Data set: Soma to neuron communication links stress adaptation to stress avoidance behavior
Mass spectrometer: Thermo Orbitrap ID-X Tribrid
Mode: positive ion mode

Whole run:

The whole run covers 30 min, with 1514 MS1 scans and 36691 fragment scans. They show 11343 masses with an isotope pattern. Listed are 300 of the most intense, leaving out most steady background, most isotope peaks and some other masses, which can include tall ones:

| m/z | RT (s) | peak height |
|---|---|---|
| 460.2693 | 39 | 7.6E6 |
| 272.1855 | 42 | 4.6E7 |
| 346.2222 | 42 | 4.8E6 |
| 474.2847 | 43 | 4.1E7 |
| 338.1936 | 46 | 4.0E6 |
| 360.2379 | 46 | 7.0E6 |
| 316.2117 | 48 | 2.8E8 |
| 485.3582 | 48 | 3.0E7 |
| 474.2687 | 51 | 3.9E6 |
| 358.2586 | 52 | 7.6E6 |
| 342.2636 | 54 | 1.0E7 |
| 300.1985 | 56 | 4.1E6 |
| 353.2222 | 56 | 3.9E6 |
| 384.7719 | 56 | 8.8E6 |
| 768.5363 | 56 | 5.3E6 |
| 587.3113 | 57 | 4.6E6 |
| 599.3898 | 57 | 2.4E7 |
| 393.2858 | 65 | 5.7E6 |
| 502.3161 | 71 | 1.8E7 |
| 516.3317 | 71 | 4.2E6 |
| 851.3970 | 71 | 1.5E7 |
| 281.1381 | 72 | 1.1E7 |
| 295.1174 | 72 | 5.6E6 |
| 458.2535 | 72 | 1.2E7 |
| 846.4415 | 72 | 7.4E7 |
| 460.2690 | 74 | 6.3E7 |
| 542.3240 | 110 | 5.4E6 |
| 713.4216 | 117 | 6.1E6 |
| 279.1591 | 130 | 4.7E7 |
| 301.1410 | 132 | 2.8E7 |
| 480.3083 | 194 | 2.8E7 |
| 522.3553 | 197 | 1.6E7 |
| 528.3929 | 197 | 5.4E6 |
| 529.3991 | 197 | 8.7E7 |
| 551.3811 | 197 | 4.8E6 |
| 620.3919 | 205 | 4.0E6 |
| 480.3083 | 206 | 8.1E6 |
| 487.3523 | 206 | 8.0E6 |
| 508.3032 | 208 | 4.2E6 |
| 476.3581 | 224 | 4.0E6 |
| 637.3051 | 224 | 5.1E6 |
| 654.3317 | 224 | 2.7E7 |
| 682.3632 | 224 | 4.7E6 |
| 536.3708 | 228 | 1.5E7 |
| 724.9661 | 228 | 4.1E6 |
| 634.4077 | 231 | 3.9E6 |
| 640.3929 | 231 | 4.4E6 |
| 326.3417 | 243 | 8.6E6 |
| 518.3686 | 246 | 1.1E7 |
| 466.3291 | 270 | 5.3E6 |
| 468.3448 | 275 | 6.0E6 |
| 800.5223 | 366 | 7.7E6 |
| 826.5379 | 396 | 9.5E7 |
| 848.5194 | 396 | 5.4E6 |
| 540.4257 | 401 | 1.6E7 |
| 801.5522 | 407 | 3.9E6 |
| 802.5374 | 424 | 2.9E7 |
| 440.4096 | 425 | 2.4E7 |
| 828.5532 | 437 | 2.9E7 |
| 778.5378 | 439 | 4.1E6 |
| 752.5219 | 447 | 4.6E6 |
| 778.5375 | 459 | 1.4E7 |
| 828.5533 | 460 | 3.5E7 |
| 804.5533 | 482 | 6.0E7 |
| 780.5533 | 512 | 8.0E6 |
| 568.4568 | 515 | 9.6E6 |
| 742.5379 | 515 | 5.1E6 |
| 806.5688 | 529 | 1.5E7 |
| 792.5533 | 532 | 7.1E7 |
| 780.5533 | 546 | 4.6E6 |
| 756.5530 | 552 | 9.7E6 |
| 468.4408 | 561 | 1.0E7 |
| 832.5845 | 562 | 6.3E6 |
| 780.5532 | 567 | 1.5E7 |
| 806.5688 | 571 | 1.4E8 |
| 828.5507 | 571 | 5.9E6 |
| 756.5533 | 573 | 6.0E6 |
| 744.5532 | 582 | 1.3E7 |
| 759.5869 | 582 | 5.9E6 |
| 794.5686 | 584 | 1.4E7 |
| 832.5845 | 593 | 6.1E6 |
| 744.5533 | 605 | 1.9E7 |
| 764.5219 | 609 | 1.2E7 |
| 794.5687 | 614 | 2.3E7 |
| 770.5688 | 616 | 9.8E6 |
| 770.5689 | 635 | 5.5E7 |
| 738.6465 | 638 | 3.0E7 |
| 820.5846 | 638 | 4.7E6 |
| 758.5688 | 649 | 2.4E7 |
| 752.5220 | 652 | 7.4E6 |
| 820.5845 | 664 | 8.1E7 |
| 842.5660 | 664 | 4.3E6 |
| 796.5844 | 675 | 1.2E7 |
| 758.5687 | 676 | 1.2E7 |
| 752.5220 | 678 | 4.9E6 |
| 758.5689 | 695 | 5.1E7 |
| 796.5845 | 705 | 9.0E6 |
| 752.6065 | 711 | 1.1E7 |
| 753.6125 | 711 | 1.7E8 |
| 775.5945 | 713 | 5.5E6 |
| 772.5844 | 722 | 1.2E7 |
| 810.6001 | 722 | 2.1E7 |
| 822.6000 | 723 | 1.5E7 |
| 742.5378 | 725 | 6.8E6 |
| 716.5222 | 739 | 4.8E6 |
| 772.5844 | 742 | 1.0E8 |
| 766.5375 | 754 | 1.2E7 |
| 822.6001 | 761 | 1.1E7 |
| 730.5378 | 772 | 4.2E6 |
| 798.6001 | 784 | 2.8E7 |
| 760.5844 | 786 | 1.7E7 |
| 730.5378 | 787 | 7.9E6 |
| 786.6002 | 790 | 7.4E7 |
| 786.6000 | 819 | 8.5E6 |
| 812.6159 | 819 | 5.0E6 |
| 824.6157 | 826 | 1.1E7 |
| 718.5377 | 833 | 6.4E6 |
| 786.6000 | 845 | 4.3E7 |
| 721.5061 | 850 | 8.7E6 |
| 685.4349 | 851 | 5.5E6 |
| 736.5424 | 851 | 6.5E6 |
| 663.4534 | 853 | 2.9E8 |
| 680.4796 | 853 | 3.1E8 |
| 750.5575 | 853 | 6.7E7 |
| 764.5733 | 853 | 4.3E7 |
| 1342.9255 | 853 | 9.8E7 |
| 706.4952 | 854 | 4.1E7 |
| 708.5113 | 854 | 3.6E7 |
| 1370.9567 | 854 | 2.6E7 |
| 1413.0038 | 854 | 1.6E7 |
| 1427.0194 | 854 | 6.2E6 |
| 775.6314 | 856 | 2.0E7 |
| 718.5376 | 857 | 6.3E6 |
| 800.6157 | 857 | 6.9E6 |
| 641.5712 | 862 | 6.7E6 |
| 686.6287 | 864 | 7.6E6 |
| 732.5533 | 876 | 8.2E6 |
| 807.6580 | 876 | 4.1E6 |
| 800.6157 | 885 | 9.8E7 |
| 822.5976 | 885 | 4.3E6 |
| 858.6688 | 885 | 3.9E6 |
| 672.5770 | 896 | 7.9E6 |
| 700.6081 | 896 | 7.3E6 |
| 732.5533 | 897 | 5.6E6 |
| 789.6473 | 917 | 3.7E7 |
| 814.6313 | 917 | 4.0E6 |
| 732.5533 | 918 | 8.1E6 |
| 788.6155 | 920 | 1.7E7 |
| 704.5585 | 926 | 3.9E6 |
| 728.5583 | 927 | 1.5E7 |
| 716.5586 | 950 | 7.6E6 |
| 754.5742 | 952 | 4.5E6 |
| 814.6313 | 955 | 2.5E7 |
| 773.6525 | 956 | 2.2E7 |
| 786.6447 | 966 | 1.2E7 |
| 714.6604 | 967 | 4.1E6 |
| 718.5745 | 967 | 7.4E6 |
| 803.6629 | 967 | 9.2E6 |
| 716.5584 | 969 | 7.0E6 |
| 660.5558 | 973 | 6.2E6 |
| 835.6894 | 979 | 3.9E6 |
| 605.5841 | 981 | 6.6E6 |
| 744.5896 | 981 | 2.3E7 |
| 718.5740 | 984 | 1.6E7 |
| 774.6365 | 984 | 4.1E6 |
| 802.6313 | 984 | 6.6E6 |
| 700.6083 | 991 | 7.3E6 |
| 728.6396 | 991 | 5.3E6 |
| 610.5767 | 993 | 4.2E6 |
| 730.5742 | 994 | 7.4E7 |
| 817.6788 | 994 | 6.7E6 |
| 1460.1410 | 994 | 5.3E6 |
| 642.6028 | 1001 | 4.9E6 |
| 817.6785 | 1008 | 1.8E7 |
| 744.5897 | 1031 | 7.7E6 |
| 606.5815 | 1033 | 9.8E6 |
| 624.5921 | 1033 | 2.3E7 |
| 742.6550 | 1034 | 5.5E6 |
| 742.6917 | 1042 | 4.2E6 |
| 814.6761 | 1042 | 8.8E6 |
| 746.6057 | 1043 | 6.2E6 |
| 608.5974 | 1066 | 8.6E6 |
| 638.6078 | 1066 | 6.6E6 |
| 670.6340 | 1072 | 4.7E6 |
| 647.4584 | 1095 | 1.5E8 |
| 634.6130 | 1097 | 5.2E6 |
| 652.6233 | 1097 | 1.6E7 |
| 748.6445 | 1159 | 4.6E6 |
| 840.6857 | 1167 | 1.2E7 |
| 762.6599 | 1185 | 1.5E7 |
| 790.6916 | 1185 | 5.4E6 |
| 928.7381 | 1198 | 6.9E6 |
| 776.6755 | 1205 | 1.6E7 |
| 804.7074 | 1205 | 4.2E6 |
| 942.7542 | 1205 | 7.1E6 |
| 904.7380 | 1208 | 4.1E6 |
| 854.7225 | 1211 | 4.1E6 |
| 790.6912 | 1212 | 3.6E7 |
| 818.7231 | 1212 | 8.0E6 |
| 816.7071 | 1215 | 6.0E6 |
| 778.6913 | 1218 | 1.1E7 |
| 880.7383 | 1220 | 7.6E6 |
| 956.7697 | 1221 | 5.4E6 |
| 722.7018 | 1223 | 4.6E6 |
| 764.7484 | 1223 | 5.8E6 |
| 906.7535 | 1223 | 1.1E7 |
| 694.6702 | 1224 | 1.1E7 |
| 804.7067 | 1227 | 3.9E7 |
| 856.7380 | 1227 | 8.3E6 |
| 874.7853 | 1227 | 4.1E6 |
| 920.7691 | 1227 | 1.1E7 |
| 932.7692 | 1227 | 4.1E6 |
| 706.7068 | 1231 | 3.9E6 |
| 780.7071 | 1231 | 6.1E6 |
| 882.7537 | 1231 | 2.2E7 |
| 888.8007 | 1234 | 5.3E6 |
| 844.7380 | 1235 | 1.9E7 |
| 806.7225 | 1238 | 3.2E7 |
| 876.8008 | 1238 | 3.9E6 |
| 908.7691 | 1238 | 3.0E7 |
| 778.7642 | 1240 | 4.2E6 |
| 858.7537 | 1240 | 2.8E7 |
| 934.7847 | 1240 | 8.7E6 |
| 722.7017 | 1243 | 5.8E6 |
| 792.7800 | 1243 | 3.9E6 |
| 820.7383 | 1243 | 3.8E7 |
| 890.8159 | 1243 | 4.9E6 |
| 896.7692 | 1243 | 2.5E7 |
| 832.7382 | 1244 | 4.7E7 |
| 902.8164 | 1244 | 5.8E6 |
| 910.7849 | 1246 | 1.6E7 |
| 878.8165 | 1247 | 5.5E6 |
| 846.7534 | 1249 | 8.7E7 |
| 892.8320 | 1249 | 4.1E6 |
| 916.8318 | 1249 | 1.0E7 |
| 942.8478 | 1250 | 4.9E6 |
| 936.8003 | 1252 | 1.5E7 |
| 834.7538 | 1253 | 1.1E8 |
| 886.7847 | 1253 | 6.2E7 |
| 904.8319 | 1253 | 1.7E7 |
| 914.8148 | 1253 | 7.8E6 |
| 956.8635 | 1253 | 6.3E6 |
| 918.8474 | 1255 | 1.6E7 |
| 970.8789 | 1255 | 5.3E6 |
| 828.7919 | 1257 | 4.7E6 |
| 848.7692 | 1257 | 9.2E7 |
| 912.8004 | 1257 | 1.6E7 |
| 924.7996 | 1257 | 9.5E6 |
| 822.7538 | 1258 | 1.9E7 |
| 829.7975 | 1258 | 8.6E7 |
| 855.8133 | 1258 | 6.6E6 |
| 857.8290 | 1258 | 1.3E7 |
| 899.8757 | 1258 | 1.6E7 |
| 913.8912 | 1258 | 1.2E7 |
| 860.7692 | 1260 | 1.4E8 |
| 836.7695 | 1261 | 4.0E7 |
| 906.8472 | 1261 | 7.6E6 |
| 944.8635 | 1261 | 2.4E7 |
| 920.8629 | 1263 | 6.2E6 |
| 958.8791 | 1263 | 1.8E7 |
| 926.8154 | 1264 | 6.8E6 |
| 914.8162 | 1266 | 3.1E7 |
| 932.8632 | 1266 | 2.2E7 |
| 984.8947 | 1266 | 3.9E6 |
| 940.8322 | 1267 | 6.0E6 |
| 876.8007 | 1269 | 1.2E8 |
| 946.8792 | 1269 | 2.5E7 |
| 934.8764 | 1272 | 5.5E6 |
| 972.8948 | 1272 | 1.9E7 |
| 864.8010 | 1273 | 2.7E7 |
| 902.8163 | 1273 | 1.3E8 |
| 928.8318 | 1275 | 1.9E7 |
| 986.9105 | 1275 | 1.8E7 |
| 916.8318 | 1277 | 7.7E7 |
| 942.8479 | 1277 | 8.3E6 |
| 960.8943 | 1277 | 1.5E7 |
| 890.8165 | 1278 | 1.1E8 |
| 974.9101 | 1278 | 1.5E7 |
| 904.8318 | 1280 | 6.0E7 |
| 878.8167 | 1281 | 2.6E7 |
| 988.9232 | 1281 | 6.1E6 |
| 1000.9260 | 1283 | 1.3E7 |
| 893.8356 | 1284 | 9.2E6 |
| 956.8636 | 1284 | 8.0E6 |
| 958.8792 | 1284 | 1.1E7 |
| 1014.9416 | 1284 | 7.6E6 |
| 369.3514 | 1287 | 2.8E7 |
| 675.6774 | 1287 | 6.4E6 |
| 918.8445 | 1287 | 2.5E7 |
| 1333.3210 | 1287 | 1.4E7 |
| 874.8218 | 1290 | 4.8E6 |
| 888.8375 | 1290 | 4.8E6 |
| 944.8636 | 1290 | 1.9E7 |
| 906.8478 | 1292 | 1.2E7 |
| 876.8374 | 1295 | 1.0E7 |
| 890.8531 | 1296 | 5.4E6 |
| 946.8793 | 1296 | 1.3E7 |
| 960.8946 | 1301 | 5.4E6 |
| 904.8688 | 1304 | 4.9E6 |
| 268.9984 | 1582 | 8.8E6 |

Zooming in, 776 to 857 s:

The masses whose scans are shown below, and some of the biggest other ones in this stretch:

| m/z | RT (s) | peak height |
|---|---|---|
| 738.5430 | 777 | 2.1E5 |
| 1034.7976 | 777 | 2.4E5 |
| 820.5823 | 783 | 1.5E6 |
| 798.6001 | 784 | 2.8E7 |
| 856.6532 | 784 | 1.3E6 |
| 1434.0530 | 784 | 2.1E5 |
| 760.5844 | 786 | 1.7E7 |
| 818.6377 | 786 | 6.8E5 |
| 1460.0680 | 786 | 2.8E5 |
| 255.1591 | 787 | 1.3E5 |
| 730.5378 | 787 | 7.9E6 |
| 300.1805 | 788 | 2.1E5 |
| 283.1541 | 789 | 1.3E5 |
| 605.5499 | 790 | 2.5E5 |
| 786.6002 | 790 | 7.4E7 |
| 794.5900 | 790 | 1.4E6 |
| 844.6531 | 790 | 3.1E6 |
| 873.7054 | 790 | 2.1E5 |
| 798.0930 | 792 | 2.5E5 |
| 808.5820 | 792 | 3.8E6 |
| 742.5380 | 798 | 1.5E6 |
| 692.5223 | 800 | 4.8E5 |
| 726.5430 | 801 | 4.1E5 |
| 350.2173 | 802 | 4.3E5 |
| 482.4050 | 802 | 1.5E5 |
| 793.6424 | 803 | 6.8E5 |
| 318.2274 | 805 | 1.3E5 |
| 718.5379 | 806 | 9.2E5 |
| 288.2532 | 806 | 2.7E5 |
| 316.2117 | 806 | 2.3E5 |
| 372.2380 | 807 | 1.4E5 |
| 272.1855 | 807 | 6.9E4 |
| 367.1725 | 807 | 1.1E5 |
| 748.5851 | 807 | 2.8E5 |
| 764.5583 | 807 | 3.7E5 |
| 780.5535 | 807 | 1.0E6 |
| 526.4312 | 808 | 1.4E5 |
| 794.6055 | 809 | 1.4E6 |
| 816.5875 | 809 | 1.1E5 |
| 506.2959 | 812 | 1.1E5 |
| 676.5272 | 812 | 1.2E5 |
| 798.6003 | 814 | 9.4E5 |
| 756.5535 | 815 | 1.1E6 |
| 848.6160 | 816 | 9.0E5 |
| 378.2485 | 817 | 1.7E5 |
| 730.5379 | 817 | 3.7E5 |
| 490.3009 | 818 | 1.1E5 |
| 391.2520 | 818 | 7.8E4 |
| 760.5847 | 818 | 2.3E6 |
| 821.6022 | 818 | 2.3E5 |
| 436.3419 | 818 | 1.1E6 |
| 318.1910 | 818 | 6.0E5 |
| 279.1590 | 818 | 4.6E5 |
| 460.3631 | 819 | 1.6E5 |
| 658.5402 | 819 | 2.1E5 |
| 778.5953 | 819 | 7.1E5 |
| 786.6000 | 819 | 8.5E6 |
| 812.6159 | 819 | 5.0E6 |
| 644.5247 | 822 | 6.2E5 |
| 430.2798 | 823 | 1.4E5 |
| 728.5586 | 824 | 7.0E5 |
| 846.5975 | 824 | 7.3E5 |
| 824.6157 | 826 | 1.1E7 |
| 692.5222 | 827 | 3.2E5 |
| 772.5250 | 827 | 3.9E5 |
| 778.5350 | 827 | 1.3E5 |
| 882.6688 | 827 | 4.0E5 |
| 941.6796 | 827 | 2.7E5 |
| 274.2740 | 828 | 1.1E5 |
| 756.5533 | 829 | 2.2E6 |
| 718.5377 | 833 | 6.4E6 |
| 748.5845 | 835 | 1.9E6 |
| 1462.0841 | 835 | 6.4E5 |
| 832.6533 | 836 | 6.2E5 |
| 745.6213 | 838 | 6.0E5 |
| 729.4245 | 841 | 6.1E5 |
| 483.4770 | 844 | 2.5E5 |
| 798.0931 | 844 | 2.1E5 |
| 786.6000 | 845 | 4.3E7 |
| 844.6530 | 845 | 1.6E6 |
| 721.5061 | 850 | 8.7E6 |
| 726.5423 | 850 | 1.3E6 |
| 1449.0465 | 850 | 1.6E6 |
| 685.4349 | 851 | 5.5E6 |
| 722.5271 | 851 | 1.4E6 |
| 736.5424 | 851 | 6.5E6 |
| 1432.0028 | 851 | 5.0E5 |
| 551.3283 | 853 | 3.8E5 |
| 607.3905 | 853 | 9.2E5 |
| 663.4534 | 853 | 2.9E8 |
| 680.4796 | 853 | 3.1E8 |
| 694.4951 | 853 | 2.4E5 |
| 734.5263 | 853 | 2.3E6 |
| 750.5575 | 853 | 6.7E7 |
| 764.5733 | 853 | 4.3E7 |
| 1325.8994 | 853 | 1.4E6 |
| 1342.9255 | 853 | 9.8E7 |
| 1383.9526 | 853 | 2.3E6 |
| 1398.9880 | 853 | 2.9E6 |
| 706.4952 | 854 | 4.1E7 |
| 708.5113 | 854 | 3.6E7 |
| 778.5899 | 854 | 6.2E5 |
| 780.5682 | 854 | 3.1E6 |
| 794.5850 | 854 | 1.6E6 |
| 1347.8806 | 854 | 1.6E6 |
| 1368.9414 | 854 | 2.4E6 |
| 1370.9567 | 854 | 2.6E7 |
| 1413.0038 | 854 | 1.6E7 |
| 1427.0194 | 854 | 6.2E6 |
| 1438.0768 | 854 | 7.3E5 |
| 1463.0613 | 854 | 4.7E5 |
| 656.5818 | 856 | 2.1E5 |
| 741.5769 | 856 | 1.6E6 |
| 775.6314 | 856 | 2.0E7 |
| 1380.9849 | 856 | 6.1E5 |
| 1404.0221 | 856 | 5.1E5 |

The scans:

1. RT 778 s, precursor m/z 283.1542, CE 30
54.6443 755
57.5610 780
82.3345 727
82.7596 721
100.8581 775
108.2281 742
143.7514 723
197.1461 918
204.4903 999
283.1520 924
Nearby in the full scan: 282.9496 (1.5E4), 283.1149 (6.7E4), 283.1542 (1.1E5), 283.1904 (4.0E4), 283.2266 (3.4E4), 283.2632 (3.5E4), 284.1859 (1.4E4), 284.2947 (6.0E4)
Composition C15H23O5+; not identified further. Possibly formed in the source. Some main peaks are unassigned, so the spectrum may be mixed. The spectrum may be mixed.

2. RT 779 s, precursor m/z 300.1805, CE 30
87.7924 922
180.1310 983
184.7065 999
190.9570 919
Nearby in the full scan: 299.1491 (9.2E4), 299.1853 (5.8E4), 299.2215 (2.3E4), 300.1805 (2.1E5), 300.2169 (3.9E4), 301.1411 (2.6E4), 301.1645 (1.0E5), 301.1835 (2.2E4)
Ion formula probably C15H26NO5+. Another ion of the same compound would help confirm this. Some main peaks are unassigned, so the spectrum may be mixed.

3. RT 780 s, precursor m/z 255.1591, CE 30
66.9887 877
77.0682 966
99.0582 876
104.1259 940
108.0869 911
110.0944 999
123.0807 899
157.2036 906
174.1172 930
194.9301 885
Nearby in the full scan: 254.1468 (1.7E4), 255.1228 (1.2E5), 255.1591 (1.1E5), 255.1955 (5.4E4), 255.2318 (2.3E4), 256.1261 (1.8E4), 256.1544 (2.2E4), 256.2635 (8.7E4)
Ion formula probably C14H23O4+. This scan alone may not settle the call. Some main peaks are unassigned, so the spectrum may be mixed. The spectrum may be mixed.

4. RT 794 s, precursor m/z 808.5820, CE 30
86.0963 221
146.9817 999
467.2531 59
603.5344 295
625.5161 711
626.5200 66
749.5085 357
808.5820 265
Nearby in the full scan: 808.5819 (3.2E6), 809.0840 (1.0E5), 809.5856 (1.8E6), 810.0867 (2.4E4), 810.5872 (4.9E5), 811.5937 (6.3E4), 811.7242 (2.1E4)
Composition C44H84NNaO8P+; not identified further.
Peak assignments:
- 86.0963 = C5H12N+
- 146.9817 = C2H5NaO4P+
- 467.2531 = C23H41NaO6P+
- 603.5344 = C39H71O4+
- 749.5085 = C41H75NaO8P+ loss of C3H9N
- 808.5820 = C44H84NNaO8P+ precursor

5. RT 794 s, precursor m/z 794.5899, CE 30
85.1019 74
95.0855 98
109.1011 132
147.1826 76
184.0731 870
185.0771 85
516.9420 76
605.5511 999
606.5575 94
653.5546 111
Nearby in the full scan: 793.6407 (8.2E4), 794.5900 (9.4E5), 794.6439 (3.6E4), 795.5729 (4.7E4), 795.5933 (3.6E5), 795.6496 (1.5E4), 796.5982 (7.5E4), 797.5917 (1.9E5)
Composition C42H85NO10P+; not identified further. Likely class: Glycerophospholipids.
Peak assignments:
- 85.1019 = C6H13+
- 95.0855 = C7H11+
- 109.1011 = C8H13+
- 184.0731 = C5H15NO4P+

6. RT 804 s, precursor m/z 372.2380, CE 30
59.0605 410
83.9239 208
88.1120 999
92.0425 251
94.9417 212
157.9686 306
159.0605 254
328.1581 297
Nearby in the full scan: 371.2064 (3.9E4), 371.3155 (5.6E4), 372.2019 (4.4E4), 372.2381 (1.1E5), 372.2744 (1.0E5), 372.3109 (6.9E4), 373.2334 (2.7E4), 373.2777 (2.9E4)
By mass alone: 88.1120 C5H14N+, 59.0605 C2H7N2+. The spectrum may be mixed.

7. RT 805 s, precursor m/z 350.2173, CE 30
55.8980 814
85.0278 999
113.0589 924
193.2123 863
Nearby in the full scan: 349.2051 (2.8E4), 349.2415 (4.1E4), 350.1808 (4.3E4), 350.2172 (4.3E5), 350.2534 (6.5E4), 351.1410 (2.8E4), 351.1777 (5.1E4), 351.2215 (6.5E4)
Ion formula probably C16H32NO7+.
Peak assignments:
- 85.0278 = C4H5O2+
- 113.0589 = C6H9O2+

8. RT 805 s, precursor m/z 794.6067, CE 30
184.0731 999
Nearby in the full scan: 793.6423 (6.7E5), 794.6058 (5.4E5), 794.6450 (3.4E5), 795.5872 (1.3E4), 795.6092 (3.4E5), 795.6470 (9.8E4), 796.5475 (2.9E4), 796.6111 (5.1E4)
Ion C46H85NO7P+, likely [M+H]+ of C46H84NO7P; structure open. Likely class: Glycerophospholipids.
Peak assignments:
- 184.0731 = C5H15NO4P+

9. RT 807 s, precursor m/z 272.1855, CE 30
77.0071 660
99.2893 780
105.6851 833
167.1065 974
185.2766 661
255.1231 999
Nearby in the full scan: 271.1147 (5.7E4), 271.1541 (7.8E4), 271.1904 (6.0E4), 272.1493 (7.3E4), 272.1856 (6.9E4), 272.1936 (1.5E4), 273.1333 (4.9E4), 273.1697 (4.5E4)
Ion formula probably C14H26NO4+. This scan alone may not settle the call. Some main peaks are unassigned, so the spectrum may be mixed. The spectrum may be mixed.

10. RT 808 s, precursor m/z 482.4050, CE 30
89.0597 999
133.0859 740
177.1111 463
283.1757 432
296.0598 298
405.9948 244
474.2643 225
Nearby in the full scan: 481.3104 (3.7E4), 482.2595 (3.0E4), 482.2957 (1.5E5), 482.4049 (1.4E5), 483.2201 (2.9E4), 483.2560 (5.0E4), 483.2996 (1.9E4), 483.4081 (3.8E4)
Ion C25H56NO7+, likely [M+NH4]+ of C25H52O7; structure open. Likely class: Organooxygen compounds.
Candidates for C25H52O7 [M+NH4]+, with the chance of each:
- CCCCCCCCCCCCCOCCOCCOCCOCCOCCOCCO (0.28)
- CCCCCCCCCCCC(C)OCCOCCOCCOCCOCCOCCO (in silico) (0.06)
- other (0.66)

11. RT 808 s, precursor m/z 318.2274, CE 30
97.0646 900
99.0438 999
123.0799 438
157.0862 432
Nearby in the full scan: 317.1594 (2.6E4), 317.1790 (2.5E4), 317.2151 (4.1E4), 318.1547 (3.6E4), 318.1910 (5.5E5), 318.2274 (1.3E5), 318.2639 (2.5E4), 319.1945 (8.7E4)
Composition C16H32NO5+; not identified further.
Peak assignments:
- 97.0646 = C6H9O+
- 99.0438 = C5H7O2+
- 123.0799 = C8H11O+
- 157.0862 = C8H13O3+ loss of C8H19NO2

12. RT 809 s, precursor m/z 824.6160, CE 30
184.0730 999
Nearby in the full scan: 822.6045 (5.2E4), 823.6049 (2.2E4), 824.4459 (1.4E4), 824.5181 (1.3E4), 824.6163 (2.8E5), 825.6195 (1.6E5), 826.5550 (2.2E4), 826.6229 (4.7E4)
Composition C47H87NO8P+; not identified further.
Peak assignments:
- 184.0730 = C5H15NO4P+

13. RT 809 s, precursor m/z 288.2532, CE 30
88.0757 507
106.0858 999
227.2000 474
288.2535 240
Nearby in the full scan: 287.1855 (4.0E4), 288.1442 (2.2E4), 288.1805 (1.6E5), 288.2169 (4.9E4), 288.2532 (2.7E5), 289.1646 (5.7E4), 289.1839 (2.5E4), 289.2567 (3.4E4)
[M+H]+ of C16H33NO3: Lauryl diethanolamide, CCCCCCCCCCCC(=O)N(CCO)CCO, or an isomer much like it.
Candidates for C16H33NO3 [M+H]+, with the chance of each:
- Lauryl diethanolamide, CCCCCCCCCCCC(=O)N(CCO)CCO (0.16)
- other (0.84)
Peak assignments:
- 88.0757 = C4H10NO+
- 106.0858 = C4H12NO2+ loss of C12H22O
- 227.2000 = C14H27O2+ loss of C2H7NO
- 288.2535 = C16H34NO3+ precursor

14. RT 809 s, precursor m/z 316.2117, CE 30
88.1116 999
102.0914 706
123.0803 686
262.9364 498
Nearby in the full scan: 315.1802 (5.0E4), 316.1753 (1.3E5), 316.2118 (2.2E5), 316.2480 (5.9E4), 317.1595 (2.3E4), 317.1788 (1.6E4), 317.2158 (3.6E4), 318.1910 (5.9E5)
Composition C16H30NO5+; not identified further.
Peak assignments:
- 88.1116 = C5H14N+
- 102.0914 = C5H12NO+
- 123.0803 = C8H11O+ loss of C8H19NO4

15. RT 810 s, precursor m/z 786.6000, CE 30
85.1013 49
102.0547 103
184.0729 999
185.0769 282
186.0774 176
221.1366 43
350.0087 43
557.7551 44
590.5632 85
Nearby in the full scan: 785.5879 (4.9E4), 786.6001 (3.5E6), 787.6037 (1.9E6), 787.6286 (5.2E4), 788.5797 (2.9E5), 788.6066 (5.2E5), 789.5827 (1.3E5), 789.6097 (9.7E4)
phosphatidylcholine; PC 36:2; C44H84NO8P; [M+H]+.
Peak assignments:
- 85.1013 = C6H13+
- 102.0547 = C4H8NO2+
- 184.0729 = C5H15NO4P+

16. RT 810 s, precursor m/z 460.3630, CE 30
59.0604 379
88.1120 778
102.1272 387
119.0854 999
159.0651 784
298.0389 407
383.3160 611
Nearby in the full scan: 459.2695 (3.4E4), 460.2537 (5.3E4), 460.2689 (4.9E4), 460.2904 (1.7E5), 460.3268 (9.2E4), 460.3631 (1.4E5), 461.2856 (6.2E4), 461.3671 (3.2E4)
Composition C25H50NO6+; not identified further.
Peak assignments:
- 119.0854 = C9H11+
- 159.0651 = C7H11O4+
- 383.3160 = C23H43O4+ loss of C2H7NO2

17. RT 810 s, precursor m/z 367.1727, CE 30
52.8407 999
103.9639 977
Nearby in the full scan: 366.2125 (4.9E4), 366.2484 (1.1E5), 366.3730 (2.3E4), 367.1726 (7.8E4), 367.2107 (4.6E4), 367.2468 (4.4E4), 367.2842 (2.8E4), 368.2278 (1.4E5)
Composition C17H28NaO7+; not identified further. Another ion of the same compound would help confirm this. Some main peaks are unassigned, so the spectrum may be mixed. The spectrum may be mixed.

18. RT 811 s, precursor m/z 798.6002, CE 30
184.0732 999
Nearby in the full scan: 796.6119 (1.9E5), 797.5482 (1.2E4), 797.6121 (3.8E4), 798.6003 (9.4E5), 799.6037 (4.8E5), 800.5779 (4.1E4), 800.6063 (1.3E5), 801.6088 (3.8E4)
Ion formula probably C45H85NO8P+.
Peak assignments:
- 184.0732 = C5H15NO4P+

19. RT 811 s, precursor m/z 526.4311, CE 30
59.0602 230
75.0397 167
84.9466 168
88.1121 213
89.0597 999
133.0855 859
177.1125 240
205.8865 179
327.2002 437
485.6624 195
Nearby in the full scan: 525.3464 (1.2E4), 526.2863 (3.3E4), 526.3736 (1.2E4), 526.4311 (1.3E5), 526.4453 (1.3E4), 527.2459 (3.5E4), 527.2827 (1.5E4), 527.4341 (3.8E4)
Composition C27H60NO8+; not identified further. Likely class: Organooxygen compounds.
Peak assignments:
- 327.2002 = C14H31O8+ loss of C13H29N

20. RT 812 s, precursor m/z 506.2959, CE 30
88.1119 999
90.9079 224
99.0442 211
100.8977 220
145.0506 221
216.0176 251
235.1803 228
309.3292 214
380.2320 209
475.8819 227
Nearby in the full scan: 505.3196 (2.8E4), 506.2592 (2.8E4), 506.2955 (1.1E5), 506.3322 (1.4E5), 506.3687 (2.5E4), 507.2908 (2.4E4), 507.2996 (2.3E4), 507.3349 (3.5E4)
By mass alone: 145.0506 C7H5N4+, 99.0442 C5H7O2+, 88.1119 C5H14N+. The spectrum may be mixed.

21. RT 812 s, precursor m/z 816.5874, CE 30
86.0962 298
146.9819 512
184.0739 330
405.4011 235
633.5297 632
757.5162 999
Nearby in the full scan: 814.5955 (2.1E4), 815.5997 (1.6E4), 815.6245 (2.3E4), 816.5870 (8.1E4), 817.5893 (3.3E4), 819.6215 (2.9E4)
Comes out with scan 8, and together they fit one molecule, C46H84NO7P, as [M+H]+ there and [M+Na]+ here. The ion is then C46H84NNaO7P+.

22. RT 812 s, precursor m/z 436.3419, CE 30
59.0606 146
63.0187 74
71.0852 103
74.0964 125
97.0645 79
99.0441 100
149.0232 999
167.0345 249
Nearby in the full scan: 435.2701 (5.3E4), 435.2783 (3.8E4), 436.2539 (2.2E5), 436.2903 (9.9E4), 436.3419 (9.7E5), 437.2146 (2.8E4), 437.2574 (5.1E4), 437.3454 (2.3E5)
Ion C26H46NO4+, likely [M+NH4]+ of C26H42O4; structure open. Likely class: Benzene and substituted derivatives.
Peak assignments:
- 71.0852 = C5H11+
- 97.0645 = C6H9O+
- 99.0441 = C5H7O2+
- 149.0232 = C8H5O3+
- 167.0345 = C8H7O4+

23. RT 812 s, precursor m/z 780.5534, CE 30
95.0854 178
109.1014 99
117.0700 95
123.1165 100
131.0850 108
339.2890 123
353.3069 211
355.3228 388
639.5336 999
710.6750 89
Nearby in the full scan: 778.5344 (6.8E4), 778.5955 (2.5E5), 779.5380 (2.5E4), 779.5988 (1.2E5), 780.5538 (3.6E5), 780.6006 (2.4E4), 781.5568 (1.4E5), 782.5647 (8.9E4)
Level 3: PE 39:5 | C44H78NO8P | [M+H]+.
Peak assignments:
- 95.0854 = C7H11+
- 109.1014 = C8H13+
- 117.0700 = C9H9+
- 123.1165 = C9H15+
- 131.0850 = C10H11+
- 339.2890 = C21H39O3+
- 353.3069 = C25H39N+•
- 355.3228 = C25H41N+•
- 639.5336 = C42H71O4+ loss of C2H8NO4P

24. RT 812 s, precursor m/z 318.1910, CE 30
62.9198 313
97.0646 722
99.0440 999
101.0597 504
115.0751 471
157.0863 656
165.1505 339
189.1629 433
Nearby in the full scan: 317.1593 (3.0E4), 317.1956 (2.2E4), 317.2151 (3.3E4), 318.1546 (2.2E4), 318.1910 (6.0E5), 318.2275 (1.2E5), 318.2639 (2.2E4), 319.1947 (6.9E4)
Composition C15H28NO6+; not identified further.
Peak assignments:
- 97.0646 = C6H9O+
- 99.0440 = C5H7O2+
- 101.0597 = C5H9O2+
- 115.0751 = C6H11O2+
- 157.0863 = C8H13O3+ loss of C7H15NO3
- 189.1629 = C14H21+

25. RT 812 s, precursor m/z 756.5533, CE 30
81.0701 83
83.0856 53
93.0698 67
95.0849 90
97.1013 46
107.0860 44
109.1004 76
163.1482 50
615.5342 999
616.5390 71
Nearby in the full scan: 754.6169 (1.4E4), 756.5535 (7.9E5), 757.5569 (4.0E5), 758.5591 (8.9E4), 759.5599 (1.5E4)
PE 37:3, C42H78NO8P, [M+H]+; phosphatidylethanolamine by its class-specific fragments. Only the total of carbons and double bonds is known.
Peak assignments:
- 81.0701 = C6H9+
- 83.0856 = C6H11+
- 93.0698 = C7H9+
- 95.0849 = C7H11+
- 97.1013 = C7H13+
- 107.0860 = C8H11+
- 109.1004 = C8H13+
- 163.1482 = C12H19+
- 615.5342 = C40H71O4+ loss of C2H8NO4P

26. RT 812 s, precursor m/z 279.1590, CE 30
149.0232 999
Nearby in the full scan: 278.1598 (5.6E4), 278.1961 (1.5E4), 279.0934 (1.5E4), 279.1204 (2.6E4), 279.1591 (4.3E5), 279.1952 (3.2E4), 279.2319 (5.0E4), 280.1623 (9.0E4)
Composition C16H23O4+; not identified further. Likely class: Benzene and substituted derivatives.
Candidates for C16H22O4 [M+H]+, with the chance of each:
- Dibutyl phthalate, CCCCOC(=O)c1ccccc1C(=O)OCCCC (0.26)
- Octyl hydrogen phthalate, CCCCCCCCOC(=O)c1ccccc1C(=O)O (0.03)
- other (0.71)
Peak assignments:
- 149.0232 = C8H5O3+ loss of C8H18O

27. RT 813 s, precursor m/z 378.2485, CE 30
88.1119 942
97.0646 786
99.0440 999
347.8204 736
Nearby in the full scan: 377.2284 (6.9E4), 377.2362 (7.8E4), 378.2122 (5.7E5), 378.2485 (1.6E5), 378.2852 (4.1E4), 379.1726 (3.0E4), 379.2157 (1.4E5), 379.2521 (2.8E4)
Composition C18H36NO7+; not identified further.
Peak assignments:
- 88.1119 = C5H14N+
- 97.0646 = C6H9O+
- 99.0440 = C5H7O2+

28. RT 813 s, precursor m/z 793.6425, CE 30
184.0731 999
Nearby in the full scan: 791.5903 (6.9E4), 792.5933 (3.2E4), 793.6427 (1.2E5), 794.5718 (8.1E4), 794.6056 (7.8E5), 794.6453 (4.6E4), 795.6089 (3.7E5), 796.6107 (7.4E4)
Ion C43H90N2O8P+, likely [M+NH4]+ of C43H86NO8P; structure open.
Peak assignments:
- 184.0731 = C5H15NO4P+

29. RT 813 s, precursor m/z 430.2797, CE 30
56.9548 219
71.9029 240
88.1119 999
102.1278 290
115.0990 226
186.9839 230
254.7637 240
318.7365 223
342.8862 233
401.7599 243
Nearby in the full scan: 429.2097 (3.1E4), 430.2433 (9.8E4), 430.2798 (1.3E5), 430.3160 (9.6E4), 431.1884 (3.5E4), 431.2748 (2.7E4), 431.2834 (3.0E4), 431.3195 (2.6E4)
By mass alone: 102.1278 C6H16N+, 88.1119 C5H14N+. The spectrum may be mixed.

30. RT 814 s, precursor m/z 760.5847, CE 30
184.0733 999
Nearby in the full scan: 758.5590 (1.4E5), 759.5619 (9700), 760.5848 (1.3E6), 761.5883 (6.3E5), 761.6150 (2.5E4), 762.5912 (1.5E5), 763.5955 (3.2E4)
Ion C42H83NO8P+, likely [M+H]+ of C42H82NO8P; structure open. Likely class: Glycerophospholipids.
Peak assignments:
- 184.0733 = C5H15NO4P+

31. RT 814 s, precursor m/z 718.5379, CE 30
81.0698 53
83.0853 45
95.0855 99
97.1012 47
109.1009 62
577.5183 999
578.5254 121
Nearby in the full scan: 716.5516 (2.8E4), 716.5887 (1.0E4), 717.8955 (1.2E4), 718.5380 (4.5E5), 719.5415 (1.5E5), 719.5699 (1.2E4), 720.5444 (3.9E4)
phosphatidylethanolamine; PE 34:1; C39H76NO8P; [M+H]+.
Peak assignments:
- 81.0698 = C6H9+
- 83.0853 = C6H11+
- 95.0855 = C7H11+
- 97.1012 = C7H13+
- 109.1009 = C8H13+
- 577.5183 = C37H69O4+ loss of C2H8NO4P
- 578.5254 = C33H73NO4P+ loss of C6H4O4

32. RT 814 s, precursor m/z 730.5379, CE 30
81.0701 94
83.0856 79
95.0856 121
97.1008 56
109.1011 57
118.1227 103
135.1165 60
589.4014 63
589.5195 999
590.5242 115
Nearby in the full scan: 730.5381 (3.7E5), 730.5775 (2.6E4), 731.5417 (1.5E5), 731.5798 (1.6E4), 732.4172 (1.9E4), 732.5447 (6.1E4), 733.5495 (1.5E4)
phosphatidylethanolamine; PE 35:2; C40H76NO8P; [M+H]+.
Peak assignments:
- 81.0701 = C6H9+
- 83.0856 = C6H11+
- 95.0856 = C7H11+
- 97.1008 = C7H13+
- 109.1011 = C8H13+
- 118.1227 = C6H16NO+
- 135.1165 = C10H15+
- 589.5195 = C38H69O4+ loss of C2H8NO4P

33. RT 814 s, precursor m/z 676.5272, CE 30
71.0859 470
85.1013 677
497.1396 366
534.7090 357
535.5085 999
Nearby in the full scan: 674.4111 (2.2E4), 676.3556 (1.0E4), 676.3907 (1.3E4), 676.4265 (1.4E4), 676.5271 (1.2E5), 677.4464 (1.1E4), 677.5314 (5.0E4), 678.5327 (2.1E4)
Composition C37H75NO7P+; not identified further.
Peak assignments:
- 71.0859 = C5H11+
- 85.1013 = C6H13+
- 535.5085 = C35H67O3+ loss of C2H8NO4P

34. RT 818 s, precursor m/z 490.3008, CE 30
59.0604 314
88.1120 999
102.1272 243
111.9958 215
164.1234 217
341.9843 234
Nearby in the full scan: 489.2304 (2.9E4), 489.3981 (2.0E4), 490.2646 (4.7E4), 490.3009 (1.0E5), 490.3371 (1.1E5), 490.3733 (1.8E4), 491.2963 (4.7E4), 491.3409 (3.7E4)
By mass alone: 102.1272 C6H16N+, 88.1120 C5H14N+, 59.0604 C2H7N2+. The spectrum may be mixed.

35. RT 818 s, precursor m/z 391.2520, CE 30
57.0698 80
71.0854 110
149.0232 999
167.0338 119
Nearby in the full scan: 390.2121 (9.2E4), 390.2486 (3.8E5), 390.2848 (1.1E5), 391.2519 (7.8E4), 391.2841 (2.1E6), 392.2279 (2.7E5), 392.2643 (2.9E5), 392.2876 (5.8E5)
By mass alone: 71.0854 C5H11+, 57.0698 C4H9+. The spectrum may be mixed.

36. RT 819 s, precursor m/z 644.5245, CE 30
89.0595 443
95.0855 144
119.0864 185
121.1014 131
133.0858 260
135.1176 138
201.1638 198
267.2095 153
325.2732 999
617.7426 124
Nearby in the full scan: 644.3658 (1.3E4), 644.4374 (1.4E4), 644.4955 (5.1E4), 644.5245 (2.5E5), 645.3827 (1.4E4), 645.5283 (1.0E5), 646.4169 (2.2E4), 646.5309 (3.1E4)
Ion formula probably C40H70NO5+.
Peak assignments:
- 95.0855 = C7H11+
- 121.1014 = C9H13+
- 201.1638 = C15H21+
- 267.2095 = C20H27+
- 325.2732 = C20H37O3+

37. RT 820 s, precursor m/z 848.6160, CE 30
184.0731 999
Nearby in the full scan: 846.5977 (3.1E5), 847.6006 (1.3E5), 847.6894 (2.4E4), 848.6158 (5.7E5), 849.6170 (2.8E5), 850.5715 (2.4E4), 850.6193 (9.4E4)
Ion C49H87NO8P+, likely [M+H]+ of C49H86NO8P; structure open. Likely class: Glycerophospholipids.
Peak assignments:
- 184.0731 = C5H15NO4P+

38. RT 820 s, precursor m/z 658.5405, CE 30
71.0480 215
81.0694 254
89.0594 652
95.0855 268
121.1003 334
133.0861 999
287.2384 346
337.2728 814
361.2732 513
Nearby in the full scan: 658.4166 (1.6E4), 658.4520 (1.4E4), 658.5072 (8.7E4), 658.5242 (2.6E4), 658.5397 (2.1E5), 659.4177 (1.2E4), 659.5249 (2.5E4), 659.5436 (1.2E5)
Ion C41H72NO5+, likely [M+NH4]+ of C41H68O5; structure open. Likely class: Glycerolipids.
Peak assignments:
- 71.0480 = C4H7O+
- 81.0694 = C6H9+
- 95.0855 = C7H11+
- 121.1003 = C9H13+
- 337.2728 = C21H37O3+
- 361.2732 = C23H37O3+

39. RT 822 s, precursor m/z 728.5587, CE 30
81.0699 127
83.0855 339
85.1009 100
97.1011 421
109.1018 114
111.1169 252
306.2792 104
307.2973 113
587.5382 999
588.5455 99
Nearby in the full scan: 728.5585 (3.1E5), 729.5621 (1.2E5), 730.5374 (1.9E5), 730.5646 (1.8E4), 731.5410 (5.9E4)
Ion C41H79NO7P+, likely [M+H]+ of C41H78NO7P; structure open. Likely class: Glycerophospholipids.
Peak assignments:
- 81.0699 = C6H9+
- 83.0855 = C6H11+
- 85.1009 = C6H13+
- 97.1011 = C7H13+
- 109.1018 = C8H13+
- 111.1169 = C8H15+
- 306.2792 = C20H36NO+
- 587.5382 = C39H71O3+ loss of C2H8NO4P
- 588.5455 = C35H75NO3P+ loss of C6H4O4

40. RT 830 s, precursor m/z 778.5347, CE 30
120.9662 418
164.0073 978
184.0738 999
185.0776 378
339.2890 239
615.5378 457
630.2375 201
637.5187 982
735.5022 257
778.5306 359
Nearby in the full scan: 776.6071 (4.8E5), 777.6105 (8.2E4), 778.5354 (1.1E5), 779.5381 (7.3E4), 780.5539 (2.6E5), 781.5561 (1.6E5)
Composition C42H78NNaO8P+; not identified further.
Peak assignments:
- 164.0073 = C2H8NNaO4P+
- 339.2890 = C21H39O3+
- 637.5187 = C38H72NO4P+•
- 778.5306 = C42H78NNaO8P+ precursor

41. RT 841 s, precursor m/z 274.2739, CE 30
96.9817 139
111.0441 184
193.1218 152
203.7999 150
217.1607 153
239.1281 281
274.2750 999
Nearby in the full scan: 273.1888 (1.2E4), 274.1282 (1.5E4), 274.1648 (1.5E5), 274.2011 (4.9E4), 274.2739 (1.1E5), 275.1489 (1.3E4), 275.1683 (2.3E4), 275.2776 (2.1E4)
Ion formula probably C16H36NO2+. The spectrum may be mixed.

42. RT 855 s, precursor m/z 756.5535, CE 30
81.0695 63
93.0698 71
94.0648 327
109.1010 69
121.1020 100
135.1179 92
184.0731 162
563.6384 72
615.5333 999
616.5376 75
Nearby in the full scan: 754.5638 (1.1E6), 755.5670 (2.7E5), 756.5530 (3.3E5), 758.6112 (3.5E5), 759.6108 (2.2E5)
Composition C42H79NO8P+; not identified further. Likely class: Glycerophospholipids.
Peak assignments:
- 81.0695 = C6H9+
- 93.0698 = C7H9+
- 94.0648 = C6H8N+
- 109.1010 = C8H13+
- 184.0731 = C5H15NO4P+
- 615.5333 = C40H71O4+ loss of C2H8NO4P

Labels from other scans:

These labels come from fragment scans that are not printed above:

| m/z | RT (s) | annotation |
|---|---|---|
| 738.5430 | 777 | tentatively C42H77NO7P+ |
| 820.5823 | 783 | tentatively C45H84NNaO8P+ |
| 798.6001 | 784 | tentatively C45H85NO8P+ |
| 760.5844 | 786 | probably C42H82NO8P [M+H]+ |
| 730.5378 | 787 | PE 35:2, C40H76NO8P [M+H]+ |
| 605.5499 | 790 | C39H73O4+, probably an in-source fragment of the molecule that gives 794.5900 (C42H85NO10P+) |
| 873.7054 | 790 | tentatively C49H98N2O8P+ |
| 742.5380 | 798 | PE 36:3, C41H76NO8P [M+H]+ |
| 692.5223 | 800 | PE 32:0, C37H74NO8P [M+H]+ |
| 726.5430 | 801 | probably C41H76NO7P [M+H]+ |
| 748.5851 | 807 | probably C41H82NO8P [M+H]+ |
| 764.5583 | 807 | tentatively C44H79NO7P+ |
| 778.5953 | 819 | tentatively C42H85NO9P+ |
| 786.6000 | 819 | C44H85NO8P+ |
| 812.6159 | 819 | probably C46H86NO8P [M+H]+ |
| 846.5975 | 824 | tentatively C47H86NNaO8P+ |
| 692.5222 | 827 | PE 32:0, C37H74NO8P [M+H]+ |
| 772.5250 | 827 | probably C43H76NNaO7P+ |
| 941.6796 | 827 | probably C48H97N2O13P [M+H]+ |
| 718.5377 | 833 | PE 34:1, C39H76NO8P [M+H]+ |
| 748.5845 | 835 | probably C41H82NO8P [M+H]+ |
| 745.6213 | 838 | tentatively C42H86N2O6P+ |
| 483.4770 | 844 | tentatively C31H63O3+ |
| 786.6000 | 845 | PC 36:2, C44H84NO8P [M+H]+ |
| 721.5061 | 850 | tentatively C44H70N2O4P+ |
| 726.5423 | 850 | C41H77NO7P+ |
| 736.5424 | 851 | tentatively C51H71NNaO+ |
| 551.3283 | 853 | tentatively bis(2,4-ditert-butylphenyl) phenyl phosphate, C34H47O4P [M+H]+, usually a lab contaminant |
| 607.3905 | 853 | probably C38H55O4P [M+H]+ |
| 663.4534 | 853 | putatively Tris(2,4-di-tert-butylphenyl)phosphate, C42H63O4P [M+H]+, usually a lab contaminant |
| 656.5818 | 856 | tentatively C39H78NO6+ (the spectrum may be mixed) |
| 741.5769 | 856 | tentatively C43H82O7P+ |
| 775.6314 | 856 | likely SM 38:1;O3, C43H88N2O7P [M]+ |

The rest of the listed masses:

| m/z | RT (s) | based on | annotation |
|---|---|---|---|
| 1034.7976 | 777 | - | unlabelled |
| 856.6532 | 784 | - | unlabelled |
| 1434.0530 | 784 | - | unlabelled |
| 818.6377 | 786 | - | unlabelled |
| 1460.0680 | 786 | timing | probably [2M+H]+ of the molecule that gives 730.5378 (PE 35:2) |
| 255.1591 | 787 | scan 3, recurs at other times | tentatively C14H23O4+ (the spectrum may be mixed) (perhaps background, or a peak's tail) |
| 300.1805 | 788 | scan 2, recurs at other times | tentatively C15H26NO5+ (the spectrum may be mixed) (perhaps background, or a peak's tail) |
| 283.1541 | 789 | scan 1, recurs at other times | probably C15H23O5+ (the spectrum may be mixed) (perhaps background, or a peak's tail) |
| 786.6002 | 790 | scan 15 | PC 36:2, C44H84NO8P [M+H]+ |
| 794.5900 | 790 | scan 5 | C42H85NO10P+ |
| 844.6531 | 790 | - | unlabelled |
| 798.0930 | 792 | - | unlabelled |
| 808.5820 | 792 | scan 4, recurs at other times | C44H84NNaO8P+ (perhaps background, or a peak's tail) |
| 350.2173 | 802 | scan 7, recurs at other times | tentatively C16H32NO7+ (perhaps background, or a peak's tail) |
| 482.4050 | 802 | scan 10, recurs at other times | probably C25H52O7 [M+NH4]+ (perhaps background, or a peak's tail) |
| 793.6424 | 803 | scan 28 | probably C43H86NO8P [M+NH4]+ |
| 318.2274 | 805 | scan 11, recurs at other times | C16H32NO5+ (perhaps background, or a peak's tail) |
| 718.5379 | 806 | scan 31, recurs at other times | PE 34:1, C39H76NO8P [M+H]+ (perhaps background, or a peak's tail) |
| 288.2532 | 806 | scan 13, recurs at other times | Lauryl diethanolamide or an isomer, C16H33NO3 [M+H]+, usually a lab contaminant (perhaps background, or a peak's tail) |
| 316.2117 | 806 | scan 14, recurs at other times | C16H30NO5+ (perhaps background, or a peak's tail) |
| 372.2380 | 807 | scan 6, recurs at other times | unlabelled (perhaps background, or a peak's tail) |
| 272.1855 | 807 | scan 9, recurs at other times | tentatively C14H26NO4+ (the spectrum may be mixed) (perhaps background, or a peak's tail) |
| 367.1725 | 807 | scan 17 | probably C17H28NaO7+ (the spectrum may be mixed) |
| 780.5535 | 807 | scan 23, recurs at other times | PE 39:5, C44H78NO8P [M+H]+ (perhaps background, or a peak's tail) |
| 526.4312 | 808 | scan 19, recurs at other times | C27H60NO8+ (perhaps background, or a peak's tail) |
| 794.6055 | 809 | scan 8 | probably C46H84NO7P [M+H]+ |
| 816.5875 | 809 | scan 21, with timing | probably [M+Na]+ of the molecule that gives 794.6055 (C46H84NO7P) |
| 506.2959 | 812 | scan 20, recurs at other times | unlabelled (perhaps background, or a peak's tail) |
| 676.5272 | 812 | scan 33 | C37H75NO7P+ |
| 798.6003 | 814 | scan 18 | tentatively C45H85NO8P+ |
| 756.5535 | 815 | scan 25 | PE 37:3, C42H78NO8P [M+H]+ |
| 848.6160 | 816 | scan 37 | probably C49H86NO8P [M+H]+ |
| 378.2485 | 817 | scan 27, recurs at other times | C18H36NO7+ (perhaps background, or a peak's tail) |
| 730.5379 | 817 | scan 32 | PE 35:2, C40H76NO8P [M+H]+ |
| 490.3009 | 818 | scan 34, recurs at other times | unlabelled (perhaps background, or a peak's tail) |
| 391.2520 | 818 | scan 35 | unlabelled |
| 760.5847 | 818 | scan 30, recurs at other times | probably C42H82NO8P [M+H]+ (perhaps background, or a peak's tail) |
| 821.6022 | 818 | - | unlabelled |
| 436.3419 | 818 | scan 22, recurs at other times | probably C26H42O4 [M+NH4]+ (perhaps background, or a peak's tail) |
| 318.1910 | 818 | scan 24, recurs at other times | C15H28NO6+ (perhaps background, or a peak's tail) |
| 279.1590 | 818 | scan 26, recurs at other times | C16H23O4+ (perhaps background, or a peak's tail) |
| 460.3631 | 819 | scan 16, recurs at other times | C25H50NO6+ (perhaps background, or a peak's tail) |
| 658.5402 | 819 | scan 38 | probably C41H68O5 [M+NH4]+ |
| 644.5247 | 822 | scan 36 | tentatively C40H70NO5+ |
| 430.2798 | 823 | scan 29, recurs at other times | unlabelled (perhaps background, or a peak's tail) |
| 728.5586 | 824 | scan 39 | probably C41H78NO7P [M+H]+ |
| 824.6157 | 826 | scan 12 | C47H87NO8P+ |
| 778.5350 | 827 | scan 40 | C42H78NNaO8P+ |
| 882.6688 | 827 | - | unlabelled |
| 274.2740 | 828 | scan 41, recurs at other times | tentatively C16H36NO2+ (the spectrum may be mixed) (perhaps background, or a peak's tail) |
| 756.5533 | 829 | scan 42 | C42H79NO8P+ |
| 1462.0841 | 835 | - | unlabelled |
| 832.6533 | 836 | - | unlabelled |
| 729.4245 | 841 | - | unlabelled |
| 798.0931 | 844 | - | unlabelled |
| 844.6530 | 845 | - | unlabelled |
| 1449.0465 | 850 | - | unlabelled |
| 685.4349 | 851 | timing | probably [M+Na]+ of the molecule that gives 663.4534 (putatively Tris(2,4-di-tert-butylphenyl)phosphate), usually a lab contaminant |
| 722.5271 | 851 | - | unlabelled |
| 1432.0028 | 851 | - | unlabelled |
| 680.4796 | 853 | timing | probably [M+NH4]+ of the molecule that gives 663.4534 (putatively Tris(2,4-di-tert-butylphenyl)phosphate), usually a lab contaminant |
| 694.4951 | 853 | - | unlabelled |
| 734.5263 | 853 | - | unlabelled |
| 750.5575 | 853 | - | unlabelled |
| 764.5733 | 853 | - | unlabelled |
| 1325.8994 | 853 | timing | probably [2M+H]+ of the molecule that gives 663.4534 (putatively Tris(2,4-di-tert-butylphenyl)phosphate), usually a lab contaminant |
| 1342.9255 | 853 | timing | probably [2M+NH4]+ of the molecule that gives 663.4534 (putatively Tris(2,4-di-tert-butylphenyl)phosphate), usually a lab contaminant |
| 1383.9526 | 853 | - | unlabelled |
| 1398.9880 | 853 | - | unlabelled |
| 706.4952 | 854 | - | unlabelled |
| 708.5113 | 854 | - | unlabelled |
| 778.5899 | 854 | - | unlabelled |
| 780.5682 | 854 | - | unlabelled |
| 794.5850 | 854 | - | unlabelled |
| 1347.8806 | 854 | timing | probably [2M+Na]+ of the molecule that gives 663.4534 (putatively Tris(2,4-di-tert-butylphenyl)phosphate), usually a lab contaminant |
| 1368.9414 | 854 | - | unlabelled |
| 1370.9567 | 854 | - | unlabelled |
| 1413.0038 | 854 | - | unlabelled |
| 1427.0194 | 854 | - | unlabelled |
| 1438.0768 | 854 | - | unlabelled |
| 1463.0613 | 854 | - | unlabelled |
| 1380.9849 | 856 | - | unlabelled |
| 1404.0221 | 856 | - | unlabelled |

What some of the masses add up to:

- At 787 s, 2 masses probably come from one molecule, PE 35:2 (C40H76NO8P): 730.5378 [M+H]+ and 1460.0680 [2M+H]+.
- At 809 s, 2 masses probably come from one molecule, C46H84NO7P: 794.6055 [M+H]+ and 816.5875 [M+Na]+.
- At 853 s, 6 masses probably come from one molecule, putatively Tris(2,4-di-tert-butylphenyl)phosphate (C42H63O4P), usually a lab contaminant: 663.4534 [M+H]+, 685.4349 [M+Na]+, 680.4796 [M+NH4]+, 1325.8994 [2M+H]+, 1347.8806 [2M+Na]+ and 1342.9255 [2M+NH4]+.